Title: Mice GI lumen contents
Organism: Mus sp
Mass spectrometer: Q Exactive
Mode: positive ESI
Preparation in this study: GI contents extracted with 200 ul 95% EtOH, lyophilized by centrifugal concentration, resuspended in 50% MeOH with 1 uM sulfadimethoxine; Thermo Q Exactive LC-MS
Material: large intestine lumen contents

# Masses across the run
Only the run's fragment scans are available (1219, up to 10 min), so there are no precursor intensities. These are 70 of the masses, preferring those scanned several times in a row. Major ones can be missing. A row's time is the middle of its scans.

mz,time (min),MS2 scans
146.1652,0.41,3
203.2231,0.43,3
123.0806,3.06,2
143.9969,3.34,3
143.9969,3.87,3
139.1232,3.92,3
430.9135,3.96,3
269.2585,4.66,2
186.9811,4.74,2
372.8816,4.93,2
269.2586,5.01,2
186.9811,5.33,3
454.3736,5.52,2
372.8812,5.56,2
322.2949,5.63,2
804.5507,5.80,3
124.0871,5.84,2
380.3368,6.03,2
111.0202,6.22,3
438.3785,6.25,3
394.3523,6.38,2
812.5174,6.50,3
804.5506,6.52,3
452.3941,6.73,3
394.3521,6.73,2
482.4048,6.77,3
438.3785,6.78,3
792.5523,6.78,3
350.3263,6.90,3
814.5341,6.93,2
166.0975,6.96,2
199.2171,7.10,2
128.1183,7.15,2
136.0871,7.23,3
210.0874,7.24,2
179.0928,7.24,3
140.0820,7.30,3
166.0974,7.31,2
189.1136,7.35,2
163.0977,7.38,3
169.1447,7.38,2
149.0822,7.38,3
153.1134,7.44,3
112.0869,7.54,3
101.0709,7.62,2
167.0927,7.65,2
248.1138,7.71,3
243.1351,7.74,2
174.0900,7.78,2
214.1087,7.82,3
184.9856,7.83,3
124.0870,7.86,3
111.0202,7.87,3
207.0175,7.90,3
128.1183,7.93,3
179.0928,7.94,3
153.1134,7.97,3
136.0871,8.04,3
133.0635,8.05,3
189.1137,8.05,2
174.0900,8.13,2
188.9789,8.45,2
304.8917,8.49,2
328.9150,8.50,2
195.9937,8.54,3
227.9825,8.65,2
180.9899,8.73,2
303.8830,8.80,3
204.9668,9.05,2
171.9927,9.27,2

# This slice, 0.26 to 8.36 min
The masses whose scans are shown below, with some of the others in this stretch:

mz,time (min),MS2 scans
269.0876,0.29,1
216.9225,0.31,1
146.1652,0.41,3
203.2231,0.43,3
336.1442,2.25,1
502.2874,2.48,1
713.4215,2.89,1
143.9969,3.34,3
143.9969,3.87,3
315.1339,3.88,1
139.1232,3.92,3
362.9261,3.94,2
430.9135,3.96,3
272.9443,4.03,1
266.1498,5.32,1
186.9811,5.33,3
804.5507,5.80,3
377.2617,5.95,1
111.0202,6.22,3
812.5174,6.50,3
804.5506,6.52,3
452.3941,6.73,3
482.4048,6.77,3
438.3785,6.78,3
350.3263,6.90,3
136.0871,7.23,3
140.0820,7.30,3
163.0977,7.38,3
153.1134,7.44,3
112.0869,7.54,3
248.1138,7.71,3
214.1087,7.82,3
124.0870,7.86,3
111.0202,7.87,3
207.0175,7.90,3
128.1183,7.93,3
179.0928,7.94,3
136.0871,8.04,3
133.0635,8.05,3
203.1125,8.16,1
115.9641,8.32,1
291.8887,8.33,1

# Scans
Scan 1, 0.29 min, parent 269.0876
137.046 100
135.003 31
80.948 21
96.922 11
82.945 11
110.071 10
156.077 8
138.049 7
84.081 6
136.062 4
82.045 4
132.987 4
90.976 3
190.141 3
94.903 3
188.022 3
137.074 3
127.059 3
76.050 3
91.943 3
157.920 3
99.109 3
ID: Tentatively Inosine, O=c1nc[nH]c2c1ncn2C1OC(CO)C(O)C1O (C10H12N4O5, [M+H]+). Likely class: Purine nucleosides.
Annotated peaks: m/z 84.081 C5H10N+ loss of C5H3N3O5; m/z 110.071 C5H8N3+ loss of C5H5NO5; m/z 135.003 C2H3N2O5+ loss of C8H10N2; m/z 137.046 C5H5N4O+ loss of C5H8O4; m/z 156.077 C6H10N3O2+ loss of C4H3NO3
Candidates for C10H12N4O5 [M+H]+, with the chance of each: Inosine, O=c1nc[nH]c2c1ncn2C1OC(CO)C(O)C1O (0.62); Allopurinol riboside, OCC1OC(n2ncc3c(O)ncnc32)C(O)C1O (0.09); other (0.29)

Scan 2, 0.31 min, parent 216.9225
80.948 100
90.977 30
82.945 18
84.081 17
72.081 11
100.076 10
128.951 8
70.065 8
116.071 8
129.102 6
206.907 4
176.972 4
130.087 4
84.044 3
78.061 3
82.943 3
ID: Reads as inorganic or metal-containing ion.

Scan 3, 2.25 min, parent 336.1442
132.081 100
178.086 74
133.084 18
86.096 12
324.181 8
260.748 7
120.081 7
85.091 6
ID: Small ions: 132.081 C9H10N+, 120.081 C8H10N+, 86.096 C5H12N+. Formula candidates: C17H22NO6+ 0.69. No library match.

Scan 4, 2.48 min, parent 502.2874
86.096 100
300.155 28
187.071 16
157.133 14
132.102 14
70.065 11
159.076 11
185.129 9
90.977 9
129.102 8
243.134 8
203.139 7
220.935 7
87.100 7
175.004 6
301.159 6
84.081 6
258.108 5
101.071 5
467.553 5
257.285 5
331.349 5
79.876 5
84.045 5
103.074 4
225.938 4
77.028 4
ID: Tentative composition C22H40N5O8+.
Annotated peaks: m/z 70.065 C4H8N+; m/z 84.045 C4H6NO+; m/z 84.081 C5H10N+; m/z 86.096 C5H12N+; m/z 101.071 C4H9N2O+; m/z 129.102 C6H13N2O+; m/z 132.102 C6H14NO2+; m/z 157.133 C8H17N2O+; m/z 159.076 C6H11N2O3+; m/z 185.129 C9H17N2O2+; m/z 187.071 C7H11N2O4+; m/z 203.139 C9H19N2O3+; m/z 243.134 C11H19N2O4+; m/z 257.285 C17H37O+; m/z 258.108 C10H16N3O5+; m/z 300.155 C13H22N3O5+

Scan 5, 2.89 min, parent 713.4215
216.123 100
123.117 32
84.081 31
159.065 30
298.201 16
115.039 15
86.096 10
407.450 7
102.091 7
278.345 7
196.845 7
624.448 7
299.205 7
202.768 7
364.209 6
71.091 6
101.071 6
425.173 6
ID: Tentative composition C36H61N2O12+.
Annotated peaks: m/z 84.081 C5H10N+; m/z 86.096 C5H12N+; m/z 101.071 C4H9N2O+; m/z 102.091 C5H12NO+; m/z 115.039 C5H7O3+; m/z 123.117 C9H15+; m/z 159.065 C7H11O4+; m/z 216.123 C10H18NO4+; m/z 298.201 C16H28NO4+

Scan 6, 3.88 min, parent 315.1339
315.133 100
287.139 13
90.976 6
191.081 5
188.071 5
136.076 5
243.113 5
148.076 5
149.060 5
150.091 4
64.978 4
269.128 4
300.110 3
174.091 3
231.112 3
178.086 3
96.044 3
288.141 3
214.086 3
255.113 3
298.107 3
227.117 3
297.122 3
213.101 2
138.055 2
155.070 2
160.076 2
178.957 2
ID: Likely formula C17H18N2O4 ([M+H]+, ion C17H19N2O4+).
Annotated peaks: m/z 96.044 C5H6NO+; m/z 136.076 C8H10NO+ loss of C9H9NO3; m/z 138.055 C7H8NO2+ loss of C10H11NO2; m/z 148.076 C9H10NO+ loss of C8H9NO3; m/z 149.060 C9H9O2+ loss of C8H10N2O2; m/z 150.091 C9H12NO+ loss of C8H7NO3; m/z 155.070 C8H11O3+ loss of C9H8N2O; m/z 160.076 C10H10NO+ loss of C7H9NO3; m/z 174.091 C11H12NO+ loss of C6H7NO3; m/z 178.086 C10H12NO2+ loss of C7H7NO2; m/z 188.071 C11H10NO2+ loss of C6H9NO2; m/z 191.081 C10H11N2O2+ loss of C7H8O2; m/z 213.101 C13H13N2O+ loss of C4H6O3; m/z 214.086 C13H12NO2+ loss of C4H7NO2; m/z 227.117 C14H15N2O+ loss of C3H4O3; m/z 231.112 C13H15N2O2+ loss of C4H4O2; m/z 243.113 C14H15N2O2+ loss of C3H4O2; m/z 255.113 C15H15N2O2+ loss of C2H4O2; m/z 269.128 C16H17N2O2+ loss of CH2O2; m/z 287.139 C16H19N2O3+ loss of CO; m/z 297.122 C17H17N2O3+ loss of H2O; m/z 298.107 C17H16NO4+ loss of NH3; m/z 300.110 C16H16N2O4+•; m/z 315.133 C17H19N2O4+ precursor

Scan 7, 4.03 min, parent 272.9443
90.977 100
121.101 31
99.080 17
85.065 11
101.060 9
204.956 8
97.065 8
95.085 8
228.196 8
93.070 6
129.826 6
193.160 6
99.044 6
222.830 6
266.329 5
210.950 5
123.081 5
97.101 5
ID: Reads as inorganic or metal-containing ion.

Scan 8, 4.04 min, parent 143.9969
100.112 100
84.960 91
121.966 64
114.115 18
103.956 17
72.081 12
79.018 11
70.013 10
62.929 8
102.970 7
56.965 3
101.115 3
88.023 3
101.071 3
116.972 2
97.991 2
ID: Small ions: 79.018 C5H3O+. No confident formula. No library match.

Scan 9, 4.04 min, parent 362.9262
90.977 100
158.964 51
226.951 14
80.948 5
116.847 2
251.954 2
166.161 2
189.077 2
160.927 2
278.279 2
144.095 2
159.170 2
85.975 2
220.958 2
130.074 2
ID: Reads as salt cluster ion.

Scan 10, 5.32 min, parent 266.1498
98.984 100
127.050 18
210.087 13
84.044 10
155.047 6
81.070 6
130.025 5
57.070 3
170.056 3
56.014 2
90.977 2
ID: Neutral losses: C4H8 to 210.087. Small ions: 127.050 C5H7N2O2+, 84.044 C4H6NO+, 81.070 C6H9+. No confident formula. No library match.

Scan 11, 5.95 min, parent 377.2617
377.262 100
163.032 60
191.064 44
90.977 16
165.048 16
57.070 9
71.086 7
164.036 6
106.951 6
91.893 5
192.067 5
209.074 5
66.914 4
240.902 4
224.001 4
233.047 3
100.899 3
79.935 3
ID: Small ions: 71.086 C5H11+, 57.070 C4H9+. Formula candidates: C22H37N2OS+ 0.41. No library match.

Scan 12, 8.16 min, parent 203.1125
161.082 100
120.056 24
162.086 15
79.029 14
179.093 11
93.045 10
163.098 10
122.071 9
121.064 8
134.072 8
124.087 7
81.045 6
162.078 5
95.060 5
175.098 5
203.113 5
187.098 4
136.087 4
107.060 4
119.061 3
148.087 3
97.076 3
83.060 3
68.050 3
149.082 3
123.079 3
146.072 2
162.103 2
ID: The ion is C10H12N5+. What was isolated is the M+1 isotope of that ion.

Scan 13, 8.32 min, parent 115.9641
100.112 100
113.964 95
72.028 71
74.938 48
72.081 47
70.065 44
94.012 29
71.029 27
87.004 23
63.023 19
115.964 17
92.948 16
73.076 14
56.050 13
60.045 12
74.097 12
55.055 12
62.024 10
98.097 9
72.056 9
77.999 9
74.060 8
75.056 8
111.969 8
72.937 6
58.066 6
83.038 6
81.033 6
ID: No confident formula. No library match.

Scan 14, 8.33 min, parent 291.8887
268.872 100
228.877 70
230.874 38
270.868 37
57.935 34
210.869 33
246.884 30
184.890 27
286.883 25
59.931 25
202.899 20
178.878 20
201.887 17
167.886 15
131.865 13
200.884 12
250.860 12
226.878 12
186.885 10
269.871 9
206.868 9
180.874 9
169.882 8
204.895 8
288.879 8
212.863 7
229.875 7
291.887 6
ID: Reads as inorganic or metal-containing ion.

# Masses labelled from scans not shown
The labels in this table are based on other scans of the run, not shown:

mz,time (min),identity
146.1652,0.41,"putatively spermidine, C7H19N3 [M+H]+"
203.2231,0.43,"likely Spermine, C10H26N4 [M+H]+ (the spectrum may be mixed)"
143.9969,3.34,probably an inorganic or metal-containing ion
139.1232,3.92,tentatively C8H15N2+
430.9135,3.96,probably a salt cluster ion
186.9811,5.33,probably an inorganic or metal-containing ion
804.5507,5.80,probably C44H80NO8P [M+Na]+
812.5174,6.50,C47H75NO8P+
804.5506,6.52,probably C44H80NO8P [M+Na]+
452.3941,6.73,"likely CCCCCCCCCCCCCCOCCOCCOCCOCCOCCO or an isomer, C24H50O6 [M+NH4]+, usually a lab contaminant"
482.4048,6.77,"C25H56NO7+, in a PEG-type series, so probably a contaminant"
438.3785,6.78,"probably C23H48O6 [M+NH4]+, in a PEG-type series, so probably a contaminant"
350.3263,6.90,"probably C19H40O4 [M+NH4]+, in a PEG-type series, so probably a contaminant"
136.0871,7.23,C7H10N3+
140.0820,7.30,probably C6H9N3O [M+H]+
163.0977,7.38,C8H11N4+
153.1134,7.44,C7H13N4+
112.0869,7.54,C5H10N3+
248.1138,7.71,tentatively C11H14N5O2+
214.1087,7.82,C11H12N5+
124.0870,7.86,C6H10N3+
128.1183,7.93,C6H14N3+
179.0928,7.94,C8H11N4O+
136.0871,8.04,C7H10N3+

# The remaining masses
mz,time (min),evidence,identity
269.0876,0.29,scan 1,"tentatively Inosine, C10H12N4O5 [M+H]+"
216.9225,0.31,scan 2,probably an inorganic or metal-containing ion
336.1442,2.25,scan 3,unlabelled
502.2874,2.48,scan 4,tentatively C22H40N5O8+
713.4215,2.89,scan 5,tentatively C36H61N2O12+
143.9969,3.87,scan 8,unlabelled
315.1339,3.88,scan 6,probably C17H18N2O4 [M+H]+
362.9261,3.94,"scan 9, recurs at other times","probably a salt cluster ion (perhaps background, or a peak's tail)"
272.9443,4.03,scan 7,probably an inorganic or metal-containing ion
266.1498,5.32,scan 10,unlabelled
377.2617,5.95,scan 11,unlabelled
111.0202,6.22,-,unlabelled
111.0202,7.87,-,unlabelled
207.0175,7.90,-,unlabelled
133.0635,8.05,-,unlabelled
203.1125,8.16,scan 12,perhaps an isotope peak of C10H12N5+
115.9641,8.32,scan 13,unlabelled
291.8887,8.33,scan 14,probably an inorganic or metal-containing ion